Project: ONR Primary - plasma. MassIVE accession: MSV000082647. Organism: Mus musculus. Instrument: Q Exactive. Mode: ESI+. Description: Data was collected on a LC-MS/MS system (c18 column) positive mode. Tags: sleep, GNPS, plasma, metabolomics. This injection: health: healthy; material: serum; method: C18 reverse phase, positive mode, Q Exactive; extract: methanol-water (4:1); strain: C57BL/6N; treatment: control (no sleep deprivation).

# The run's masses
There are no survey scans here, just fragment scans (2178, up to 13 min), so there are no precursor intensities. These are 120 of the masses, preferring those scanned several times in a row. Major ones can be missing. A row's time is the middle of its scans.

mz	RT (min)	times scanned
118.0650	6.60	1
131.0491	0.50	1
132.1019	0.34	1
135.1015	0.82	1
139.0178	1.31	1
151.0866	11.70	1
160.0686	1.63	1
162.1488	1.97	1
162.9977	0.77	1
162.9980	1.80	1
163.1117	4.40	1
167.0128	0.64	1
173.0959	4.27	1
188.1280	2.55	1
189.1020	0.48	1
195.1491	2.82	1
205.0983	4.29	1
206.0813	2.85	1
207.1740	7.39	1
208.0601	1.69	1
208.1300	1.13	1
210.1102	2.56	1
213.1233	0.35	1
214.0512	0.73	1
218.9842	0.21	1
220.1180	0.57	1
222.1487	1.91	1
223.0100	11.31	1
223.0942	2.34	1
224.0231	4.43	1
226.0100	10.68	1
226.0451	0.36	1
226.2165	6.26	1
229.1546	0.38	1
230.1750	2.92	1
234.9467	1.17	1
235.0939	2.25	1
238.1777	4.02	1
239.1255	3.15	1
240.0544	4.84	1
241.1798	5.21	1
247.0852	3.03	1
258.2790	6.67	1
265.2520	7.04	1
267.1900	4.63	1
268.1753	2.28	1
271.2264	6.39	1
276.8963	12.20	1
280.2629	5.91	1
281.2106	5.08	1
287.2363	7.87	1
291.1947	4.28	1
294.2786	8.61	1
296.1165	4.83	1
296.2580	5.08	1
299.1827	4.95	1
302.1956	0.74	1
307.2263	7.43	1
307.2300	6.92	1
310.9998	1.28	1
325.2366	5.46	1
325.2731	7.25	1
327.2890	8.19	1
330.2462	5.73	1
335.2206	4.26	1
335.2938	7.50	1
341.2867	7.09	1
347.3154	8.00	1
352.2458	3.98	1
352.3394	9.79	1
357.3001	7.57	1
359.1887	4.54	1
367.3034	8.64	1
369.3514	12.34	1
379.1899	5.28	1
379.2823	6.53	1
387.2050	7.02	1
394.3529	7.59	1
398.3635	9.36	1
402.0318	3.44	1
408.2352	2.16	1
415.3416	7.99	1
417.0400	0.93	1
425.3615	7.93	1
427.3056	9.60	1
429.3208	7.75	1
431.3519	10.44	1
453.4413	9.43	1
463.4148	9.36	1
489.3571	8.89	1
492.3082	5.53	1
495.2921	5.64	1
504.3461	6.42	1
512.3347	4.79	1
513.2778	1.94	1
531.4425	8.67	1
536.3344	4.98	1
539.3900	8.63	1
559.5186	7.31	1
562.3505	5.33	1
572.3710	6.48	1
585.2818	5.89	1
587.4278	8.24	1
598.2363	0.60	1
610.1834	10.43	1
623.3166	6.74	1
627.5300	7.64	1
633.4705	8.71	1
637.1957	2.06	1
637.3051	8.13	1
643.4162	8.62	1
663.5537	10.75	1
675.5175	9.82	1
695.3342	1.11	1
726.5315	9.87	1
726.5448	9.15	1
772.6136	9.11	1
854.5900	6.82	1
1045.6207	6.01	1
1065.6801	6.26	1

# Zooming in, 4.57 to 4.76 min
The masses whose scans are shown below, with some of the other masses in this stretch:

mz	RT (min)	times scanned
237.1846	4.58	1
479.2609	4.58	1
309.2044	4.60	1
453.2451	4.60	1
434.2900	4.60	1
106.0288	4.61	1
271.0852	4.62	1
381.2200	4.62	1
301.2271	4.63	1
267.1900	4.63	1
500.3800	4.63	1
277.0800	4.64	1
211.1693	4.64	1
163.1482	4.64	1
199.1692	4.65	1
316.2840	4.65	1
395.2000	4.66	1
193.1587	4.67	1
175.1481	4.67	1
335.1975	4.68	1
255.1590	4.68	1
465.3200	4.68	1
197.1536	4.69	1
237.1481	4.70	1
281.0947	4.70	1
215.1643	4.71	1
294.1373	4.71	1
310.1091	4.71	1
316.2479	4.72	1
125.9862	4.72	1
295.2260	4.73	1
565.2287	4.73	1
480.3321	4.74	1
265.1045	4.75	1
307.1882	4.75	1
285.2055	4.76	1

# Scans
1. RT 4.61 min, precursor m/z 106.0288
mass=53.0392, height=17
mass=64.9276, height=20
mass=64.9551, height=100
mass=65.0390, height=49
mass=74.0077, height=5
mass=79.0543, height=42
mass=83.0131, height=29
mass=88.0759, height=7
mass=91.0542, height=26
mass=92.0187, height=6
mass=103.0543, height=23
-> Fragments with one fitting formula: 53.0392 C4H5+.

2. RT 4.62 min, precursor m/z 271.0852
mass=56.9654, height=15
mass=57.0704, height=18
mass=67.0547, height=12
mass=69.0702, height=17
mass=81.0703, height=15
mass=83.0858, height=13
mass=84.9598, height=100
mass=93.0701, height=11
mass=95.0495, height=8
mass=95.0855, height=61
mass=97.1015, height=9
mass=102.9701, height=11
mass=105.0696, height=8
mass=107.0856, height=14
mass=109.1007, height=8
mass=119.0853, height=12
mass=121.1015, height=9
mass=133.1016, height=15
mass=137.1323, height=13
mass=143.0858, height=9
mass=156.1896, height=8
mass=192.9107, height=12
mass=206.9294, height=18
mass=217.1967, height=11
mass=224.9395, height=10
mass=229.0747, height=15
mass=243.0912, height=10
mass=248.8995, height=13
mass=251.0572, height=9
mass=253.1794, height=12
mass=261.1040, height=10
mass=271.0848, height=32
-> Mass differences fit CO to 243.0912, C2H2O to 229.0747. Fragments with one fitting formula: 133.1016 C10H13+, 121.1015 C9H13+, 119.0853 C9H11+, 109.1007 C8H13+, 107.0856 C8H11+, 105.0696 C8H9+, 97.1015 C7H13+, 95.0855 C7H11+, 95.0495 C6H7O+, 93.0701 C7H9+, 83.0858 C6H11+, 81.0703 C6H9+, 69.0702 C5H9+, 67.0547 C5H7+, 57.0704 C4H9+.

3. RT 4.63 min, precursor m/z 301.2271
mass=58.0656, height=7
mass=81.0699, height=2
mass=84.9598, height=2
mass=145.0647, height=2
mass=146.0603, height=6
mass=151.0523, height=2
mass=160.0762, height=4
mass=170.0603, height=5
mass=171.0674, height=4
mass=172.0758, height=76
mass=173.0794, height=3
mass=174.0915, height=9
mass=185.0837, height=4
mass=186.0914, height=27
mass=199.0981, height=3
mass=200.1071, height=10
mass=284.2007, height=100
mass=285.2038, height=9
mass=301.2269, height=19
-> Composition C19H29N2O+; not identified further.
Fragment ions: m/z 58.0656 C3H8N+; m/z 146.0603 C9H8NO+; m/z 172.0758 C11H10NO+; m/z 174.0915 C11H12NO+; m/z 186.0914 C12H12NO+; m/z 200.1071 C13H14NO+; m/z 284.2007 C19H26NO+ (loss of NH3); m/z 301.2269 C19H29N2O+ precursor

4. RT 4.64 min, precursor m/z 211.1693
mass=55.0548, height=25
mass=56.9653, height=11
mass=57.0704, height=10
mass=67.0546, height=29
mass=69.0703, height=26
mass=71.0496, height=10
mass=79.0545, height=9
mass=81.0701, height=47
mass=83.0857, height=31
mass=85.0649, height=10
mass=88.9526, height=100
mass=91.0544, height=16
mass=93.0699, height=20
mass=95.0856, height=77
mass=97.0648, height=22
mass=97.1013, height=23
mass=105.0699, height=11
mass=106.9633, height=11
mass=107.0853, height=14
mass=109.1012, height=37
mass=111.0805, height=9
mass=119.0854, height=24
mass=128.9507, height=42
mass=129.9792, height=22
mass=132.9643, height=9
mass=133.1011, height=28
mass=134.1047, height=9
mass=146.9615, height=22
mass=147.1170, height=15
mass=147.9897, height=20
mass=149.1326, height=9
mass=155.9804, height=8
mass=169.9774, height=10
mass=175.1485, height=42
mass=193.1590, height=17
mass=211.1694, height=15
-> Composition C13H23O2+; not identified further.
Fragment ions: m/z 55.0548 C4H7+; m/z 57.0704 C4H9+; m/z 67.0546 C5H7+; m/z 69.0703 C5H9+; m/z 71.0496 C4H7O+; m/z 79.0545 C6H7+; m/z 81.0701 C6H9+; m/z 83.0857 C6H11+; m/z 85.0649 C5H9O+; m/z 91.0544 C7H7+; m/z 93.0699 C7H9+; m/z 95.0856 C7H11+; m/z 97.0648 C6H9O+; m/z 97.1013 C7H13+; m/z 105.0699 C8H9+; m/z 107.0853 C8H11+; m/z 109.1012 C8H13+; m/z 111.0805 C7H11O+; m/z 133.1011 C10H13+; m/z 147.1170 C11H15+; m/z 149.1326 C11H17+ (loss of C2H6O2); m/z 175.1485 C13H19+ (loss of 2 H2O); m/z 193.1590 C13H21O+ (loss of H2O); m/z 211.1694 C13H23O2+ precursor

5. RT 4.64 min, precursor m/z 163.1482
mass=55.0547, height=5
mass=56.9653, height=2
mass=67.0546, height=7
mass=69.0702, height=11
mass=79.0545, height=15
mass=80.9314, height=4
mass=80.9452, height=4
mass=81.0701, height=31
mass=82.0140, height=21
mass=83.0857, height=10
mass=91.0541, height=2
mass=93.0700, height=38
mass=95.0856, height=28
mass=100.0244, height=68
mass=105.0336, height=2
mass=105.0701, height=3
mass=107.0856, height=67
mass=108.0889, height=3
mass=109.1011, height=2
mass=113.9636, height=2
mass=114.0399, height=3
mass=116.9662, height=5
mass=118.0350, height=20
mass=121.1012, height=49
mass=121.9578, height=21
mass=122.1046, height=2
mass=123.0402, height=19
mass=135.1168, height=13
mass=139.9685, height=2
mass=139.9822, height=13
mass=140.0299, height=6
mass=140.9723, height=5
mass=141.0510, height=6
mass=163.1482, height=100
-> Composition C12H19+; not identified further.
Fragment ions: m/z 55.0547 C4H7+; m/z 67.0546 C5H7+ (loss of C7H12); m/z 69.0702 C5H9+ (loss of C7H10); m/z 79.0545 C6H7+ (loss of C6H12); m/z 81.0701 C6H9+ (loss of C6H10); m/z 83.0857 C6H11+ (loss of C6H8); m/z 93.0700 C7H9+ (loss of C5H10); m/z 95.0856 C7H11+ (loss of C5H8); m/z 105.0701 C8H9+ (loss of C4H10); m/z 107.0856 C8H11+ (loss of C4H8); m/z 121.1012 C9H13+ (loss of C3H6); m/z 135.1168 C10H15+ (loss of C2H4); m/z 163.1482 C12H19+ precursor

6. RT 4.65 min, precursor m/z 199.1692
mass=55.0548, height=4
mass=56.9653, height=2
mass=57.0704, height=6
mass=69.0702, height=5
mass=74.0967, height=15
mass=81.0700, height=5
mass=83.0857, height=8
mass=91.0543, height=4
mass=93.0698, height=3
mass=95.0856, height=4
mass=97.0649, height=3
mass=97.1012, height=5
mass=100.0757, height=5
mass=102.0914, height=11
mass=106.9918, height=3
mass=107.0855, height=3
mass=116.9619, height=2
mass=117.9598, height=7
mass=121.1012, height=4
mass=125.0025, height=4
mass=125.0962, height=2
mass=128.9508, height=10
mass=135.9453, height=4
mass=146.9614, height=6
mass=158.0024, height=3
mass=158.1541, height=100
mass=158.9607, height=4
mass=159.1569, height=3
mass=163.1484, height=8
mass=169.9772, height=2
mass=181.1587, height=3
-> Likely formula C12H22O2 ([M+H]+, ion C12H23O2+). Some main peaks are unassigned, so the spectrum may be mixed.

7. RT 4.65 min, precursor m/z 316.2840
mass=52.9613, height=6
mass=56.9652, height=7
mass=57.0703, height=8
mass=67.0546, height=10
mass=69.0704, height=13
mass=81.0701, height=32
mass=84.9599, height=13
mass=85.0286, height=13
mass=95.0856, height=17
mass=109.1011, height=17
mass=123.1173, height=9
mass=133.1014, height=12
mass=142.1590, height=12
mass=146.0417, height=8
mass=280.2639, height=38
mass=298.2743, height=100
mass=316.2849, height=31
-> Likely formula C18H37NO3 ([M+H]+, ion C18H38NO3+).
Fragment ions: m/z 57.0703 C4H9+; m/z 67.0546 C5H7+; m/z 69.0704 C5H9+; m/z 81.0701 C6H9+; m/z 85.0286 C4H5O2+; m/z 95.0856 C7H11+; m/z 109.1011 C8H13+; m/z 123.1173 C9H15+; m/z 133.1014 C10H13+; m/z 142.1590 C9H20N+; m/z 280.2639 C18H34NO+ (loss of 2 H2O); m/z 298.2743 C18H36NO2+ (loss of H2O); m/z 316.2849 C18H38NO3+ precursor
Possible structures for C18H37NO3 [M+H]+ (probability): 10-amino-9-hydroxyoctadecanoic acid, CCCCCCCCC(N)C(O)CCCCCCCC(=O)O 13%; 9-amino-10-hydroxyoctadecanoic acid, CCCCCCCCC(O)C(N)CCCCCCCC(=O)O 3%; other 84%

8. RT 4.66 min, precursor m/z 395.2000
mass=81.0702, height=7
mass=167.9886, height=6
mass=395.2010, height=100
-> Likely formula C15H28N6O5 ([M+Na]+, ion C15H28N6NaO5+). This ion alone may not settle the call.
Fragment ions: m/z 81.0702 C6H9+; m/z 395.2010 C15H28N6NaO5+ precursor

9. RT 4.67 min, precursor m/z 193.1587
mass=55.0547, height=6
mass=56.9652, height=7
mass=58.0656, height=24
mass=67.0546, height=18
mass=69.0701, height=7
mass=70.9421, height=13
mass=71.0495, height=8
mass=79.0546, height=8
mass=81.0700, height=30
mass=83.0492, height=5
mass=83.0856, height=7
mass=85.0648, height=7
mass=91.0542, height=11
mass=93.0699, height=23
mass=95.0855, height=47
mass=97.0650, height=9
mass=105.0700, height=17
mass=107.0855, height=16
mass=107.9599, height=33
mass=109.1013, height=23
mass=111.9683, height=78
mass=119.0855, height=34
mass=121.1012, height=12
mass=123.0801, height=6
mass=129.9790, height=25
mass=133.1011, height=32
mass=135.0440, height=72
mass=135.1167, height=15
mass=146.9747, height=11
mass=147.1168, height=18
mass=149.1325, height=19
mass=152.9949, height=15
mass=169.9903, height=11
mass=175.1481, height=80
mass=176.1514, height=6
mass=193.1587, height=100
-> Likely formula C13H20O ([M+H]+, ion C13H21O+).
Fragment ions: m/z 55.0547 C4H7+; m/z 67.0546 C5H7+; m/z 69.0701 C5H9+; m/z 71.0495 C4H7O+; m/z 79.0546 C6H7+; m/z 81.0700 C6H9+; m/z 83.0492 C5H7O+; m/z 83.0856 C6H11+; m/z 85.0648 C5H9O+; m/z 91.0542 C7H7+; m/z 93.0699 C7H9+; m/z 95.0855 C7H11+ (loss of C6H10O); m/z 97.0650 C6H9O+ (loss of C7H12); m/z 105.0700 C8H9+ (loss of C5H12O); m/z 107.0855 C8H11+ (loss of C5H10O); m/z 109.1013 C8H13+ (loss of C5H8O); m/z 119.0855 C9H11+ (loss of C4H10O); m/z 121.1012 C9H13+ (loss of C4H8O); m/z 123.0801 C8H11O+ (loss of C5H10); m/z 133.1011 C10H13+ (loss of C3H8O); m/z 135.1167 C10H15+ (loss of C3H6O); m/z 147.1168 C11H15+ (loss of C2H6O); m/z 149.1325 C11H17+ (loss of C2H4O); m/z 175.1481 C13H19+ (loss of H2O); m/z 193.1587 C13H21O+ precursor

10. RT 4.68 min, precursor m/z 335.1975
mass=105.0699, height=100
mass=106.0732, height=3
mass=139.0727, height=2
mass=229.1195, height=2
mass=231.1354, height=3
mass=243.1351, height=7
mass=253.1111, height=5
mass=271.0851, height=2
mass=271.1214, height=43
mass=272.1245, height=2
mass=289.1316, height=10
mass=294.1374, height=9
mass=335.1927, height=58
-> Fragments with one fitting formula: 105.0699 C8H9+. Candidate ion formulas, none certain: C18H27N2O4+, score 0.09.

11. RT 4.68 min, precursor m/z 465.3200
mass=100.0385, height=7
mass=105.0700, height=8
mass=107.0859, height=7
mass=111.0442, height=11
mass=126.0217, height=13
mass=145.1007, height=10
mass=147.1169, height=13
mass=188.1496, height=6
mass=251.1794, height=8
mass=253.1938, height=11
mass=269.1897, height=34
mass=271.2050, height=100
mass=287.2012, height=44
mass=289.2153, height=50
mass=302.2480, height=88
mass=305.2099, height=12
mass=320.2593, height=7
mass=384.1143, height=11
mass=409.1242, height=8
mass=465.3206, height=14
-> Best ion formula, uncertain: C27H45O6+. The call may need more than this one scan.
Fragment ions: m/z 105.0700 C8H9+; m/z 107.0859 C8H11+; m/z 111.0442 C6H7O2+; m/z 145.1007 C11H13+; m/z 147.1169 C11H15+; m/z 251.1794 C19H23+; m/z 271.2050 C19H27O+; m/z 287.2012 C19H27O2+; m/z 289.2153 C19H29O2+; m/z 305.2099 C19H29O3+; m/z 465.3206 C27H45O6+ precursor

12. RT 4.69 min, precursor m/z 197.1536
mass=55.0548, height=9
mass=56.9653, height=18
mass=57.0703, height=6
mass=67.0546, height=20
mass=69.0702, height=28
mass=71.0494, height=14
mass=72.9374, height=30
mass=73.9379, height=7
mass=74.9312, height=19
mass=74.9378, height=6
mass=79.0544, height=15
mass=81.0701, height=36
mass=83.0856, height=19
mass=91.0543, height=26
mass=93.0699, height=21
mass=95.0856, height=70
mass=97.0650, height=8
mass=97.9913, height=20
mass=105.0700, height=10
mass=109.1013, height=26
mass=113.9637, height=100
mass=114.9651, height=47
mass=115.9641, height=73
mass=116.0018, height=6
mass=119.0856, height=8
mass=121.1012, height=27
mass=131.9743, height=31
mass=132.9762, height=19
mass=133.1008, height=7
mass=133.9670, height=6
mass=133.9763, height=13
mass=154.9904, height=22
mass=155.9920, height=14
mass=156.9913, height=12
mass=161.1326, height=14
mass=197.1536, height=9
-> Best ion formula, uncertain: C12H21O2+. Some main peaks are unassigned, so the spectrum may be mixed.

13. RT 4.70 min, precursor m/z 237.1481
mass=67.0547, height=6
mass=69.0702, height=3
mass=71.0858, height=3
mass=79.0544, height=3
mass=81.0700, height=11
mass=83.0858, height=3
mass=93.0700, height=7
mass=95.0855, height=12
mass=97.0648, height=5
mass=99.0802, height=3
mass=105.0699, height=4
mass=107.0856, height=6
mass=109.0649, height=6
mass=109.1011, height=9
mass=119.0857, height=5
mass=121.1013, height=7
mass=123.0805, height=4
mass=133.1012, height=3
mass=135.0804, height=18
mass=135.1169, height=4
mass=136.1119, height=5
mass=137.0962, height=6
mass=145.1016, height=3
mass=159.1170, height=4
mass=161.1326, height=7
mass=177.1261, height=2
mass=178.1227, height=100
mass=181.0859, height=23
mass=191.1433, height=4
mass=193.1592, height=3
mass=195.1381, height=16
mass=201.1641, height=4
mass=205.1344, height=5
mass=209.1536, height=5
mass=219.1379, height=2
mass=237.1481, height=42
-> Composition C14H21O3+; not identified further.

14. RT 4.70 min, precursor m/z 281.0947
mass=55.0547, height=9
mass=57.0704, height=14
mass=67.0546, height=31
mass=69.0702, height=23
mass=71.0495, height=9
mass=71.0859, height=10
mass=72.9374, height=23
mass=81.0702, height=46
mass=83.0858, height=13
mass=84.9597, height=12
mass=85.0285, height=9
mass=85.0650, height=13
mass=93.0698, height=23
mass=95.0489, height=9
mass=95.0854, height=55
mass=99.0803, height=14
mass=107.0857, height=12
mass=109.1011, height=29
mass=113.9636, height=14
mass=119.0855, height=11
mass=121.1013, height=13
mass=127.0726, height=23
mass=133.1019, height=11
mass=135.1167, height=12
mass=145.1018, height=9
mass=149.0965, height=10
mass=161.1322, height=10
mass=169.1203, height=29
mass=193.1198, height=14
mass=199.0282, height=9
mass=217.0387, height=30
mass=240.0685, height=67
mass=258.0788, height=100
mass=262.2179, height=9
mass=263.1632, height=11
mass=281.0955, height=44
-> Fragments with one fitting formula: 161.1322 C12H17+, 149.0965 C10H13O+, 145.1018 C11H13+, 135.1167 C10H15+, 133.1019 C10H13+, 121.1013 C9H13+, 119.0855 C9H11+, 109.1011 C8H13+, 107.0857 C8H11+, 99.0803 C6H11O+, 95.0854 C7H11+, 93.0698 C7H9+, 85.0650 C5H9O+, 85.0285 C4H5O2+, 83.0858 C6H11+, 81.0702 C6H9+, 71.0859 C5H11+, 71.0495 C4H7O+, 69.0702 C5H9+, 67.0546 C5H7+, 57.0704 C4H9+, 55.0547 C4H7+.

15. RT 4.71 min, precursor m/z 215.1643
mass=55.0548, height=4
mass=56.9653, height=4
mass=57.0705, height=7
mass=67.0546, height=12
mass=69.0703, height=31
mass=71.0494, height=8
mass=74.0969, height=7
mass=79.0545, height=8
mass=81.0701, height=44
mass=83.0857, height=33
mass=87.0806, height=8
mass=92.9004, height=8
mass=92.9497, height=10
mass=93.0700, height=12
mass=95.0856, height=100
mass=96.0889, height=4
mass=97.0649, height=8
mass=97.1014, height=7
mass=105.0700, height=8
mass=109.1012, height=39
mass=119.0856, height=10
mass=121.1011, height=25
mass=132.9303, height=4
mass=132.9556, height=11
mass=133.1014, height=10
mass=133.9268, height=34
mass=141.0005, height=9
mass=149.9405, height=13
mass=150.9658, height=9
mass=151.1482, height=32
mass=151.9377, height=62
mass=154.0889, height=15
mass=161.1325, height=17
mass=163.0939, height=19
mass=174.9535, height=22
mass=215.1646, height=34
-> Likely formula C12H22O3 ([M+H]+, ion C12H23O3+).
Fragment ions: m/z 55.0548 C4H7+; m/z 57.0705 C4H9+; m/z 67.0546 C5H7+; m/z 69.0703 C5H9+; m/z 71.0494 C4H7O+; m/z 79.0545 C6H7+; m/z 81.0701 C6H9+; m/z 83.0857 C6H11+; m/z 87.0806 C5H11O+; m/z 93.0700 C7H9+; m/z 95.0856 C7H11+; m/z 97.0649 C6H9O+; m/z 97.1014 C7H13+; m/z 105.0700 C8H9+; m/z 109.1012 C8H13+; m/z 119.0856 C9H11+; m/z 121.1011 C9H13+; m/z 133.1014 C10H13+; m/z 151.1482 C11H19+ (loss of CH2O2 + H2O); m/z 161.1325 C12H17+ (loss of 3 H2O); m/z 215.1646 C12H23O3+ precursor

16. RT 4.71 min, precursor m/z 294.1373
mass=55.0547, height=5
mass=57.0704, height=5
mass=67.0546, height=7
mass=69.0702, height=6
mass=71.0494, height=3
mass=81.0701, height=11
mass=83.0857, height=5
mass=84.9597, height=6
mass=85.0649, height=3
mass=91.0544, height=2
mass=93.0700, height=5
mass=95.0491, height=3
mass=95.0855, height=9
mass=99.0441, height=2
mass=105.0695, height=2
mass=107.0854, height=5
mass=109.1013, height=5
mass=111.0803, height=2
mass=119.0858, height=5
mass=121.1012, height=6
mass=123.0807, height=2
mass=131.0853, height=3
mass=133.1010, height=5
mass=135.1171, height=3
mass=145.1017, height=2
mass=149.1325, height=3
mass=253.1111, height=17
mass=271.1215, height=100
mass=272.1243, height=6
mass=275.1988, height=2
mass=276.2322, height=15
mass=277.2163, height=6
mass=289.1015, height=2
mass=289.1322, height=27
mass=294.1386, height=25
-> Fragments with one fitting formula: 121.1012 C9H13+, 107.0854 C8H11+, 95.0855 C7H11+, 93.0700 C7H9+, 81.0701 C6H9+, 69.0702 C5H9+, 67.0546 C5H7+, 57.0704 C4H9+, 55.0547 C4H7+.

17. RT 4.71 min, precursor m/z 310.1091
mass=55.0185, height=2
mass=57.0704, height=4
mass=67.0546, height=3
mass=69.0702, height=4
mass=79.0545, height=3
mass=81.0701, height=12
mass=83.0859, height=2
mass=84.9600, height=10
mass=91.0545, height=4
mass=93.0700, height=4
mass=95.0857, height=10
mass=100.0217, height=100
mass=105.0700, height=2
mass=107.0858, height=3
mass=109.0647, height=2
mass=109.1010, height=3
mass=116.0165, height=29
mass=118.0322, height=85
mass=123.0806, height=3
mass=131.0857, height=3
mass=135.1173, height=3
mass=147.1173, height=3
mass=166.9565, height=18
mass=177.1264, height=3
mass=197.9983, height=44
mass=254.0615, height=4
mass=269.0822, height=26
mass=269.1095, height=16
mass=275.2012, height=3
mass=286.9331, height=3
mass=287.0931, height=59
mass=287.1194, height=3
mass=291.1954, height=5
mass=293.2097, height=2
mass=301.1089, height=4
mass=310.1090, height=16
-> Fragments with one fitting formula: 95.0857 C7H11+, 81.0701 C6H9+.

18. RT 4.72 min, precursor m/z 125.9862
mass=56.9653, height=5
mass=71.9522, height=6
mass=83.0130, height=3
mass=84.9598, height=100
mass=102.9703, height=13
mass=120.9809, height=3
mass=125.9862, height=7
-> Reads as calcium adduct ion (CaC3H4NO2+).

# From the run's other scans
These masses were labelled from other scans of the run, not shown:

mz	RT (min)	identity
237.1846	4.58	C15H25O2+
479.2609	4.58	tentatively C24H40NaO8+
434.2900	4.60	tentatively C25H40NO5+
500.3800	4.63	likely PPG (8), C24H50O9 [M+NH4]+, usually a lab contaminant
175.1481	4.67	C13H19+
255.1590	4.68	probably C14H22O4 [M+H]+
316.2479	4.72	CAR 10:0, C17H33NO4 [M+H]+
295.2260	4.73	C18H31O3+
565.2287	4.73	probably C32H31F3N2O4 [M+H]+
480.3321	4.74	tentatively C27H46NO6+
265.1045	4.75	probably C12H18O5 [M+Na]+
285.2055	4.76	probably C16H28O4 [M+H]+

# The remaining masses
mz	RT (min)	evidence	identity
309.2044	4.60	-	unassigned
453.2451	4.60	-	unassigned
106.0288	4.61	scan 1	unassigned
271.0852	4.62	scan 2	unassigned
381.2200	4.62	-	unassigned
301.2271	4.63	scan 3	C19H29N2O+
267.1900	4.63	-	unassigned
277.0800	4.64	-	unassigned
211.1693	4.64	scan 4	C13H23O2+
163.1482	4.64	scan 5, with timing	probably [M+H-2H2O]+ of the molecule that gives 199.1692 (C12H22O2)
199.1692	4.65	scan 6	probably C12H22O2 [M+H]+ (the spectrum may be mixed)
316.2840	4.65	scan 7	probably C18H37NO3 [M+H]+
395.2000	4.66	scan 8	probably C15H28N6O5 [M+Na]+
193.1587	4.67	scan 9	probably C13H20O [M+H]+
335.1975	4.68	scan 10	unassigned
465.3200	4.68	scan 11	tentatively C27H45O6+
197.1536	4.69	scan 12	tentatively C12H21O2+ (the spectrum may be mixed)
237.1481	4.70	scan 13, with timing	probably [M+H-H2O]+ of the molecule that gives 255.1590 (C14H22O4)
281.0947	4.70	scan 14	unassigned
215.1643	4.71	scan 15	probably C12H22O3 [M+H]+
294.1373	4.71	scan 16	unassigned
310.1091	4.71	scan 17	unassigned
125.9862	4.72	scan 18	probably a calcium adduct ion
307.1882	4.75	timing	probably [M+Na]+ of the molecule that gives 285.2055 (C16H28O4)

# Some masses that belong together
- At 4.65 min, 2 masses probably come from one molecule, C12H22O2: 199.1692 [M+H]+ and 163.1482 [M+H-2H2O]+.
- At 4.68 min, 2 masses probably come from one molecule, C14H22O4: 255.1590 [M+H]+ and 237.1481 [M+H-H2O]+.
- At 4.76 min, 2 masses probably come from one molecule, C16H28O4: 285.2055 [M+H]+ and 307.1882 [M+Na]+.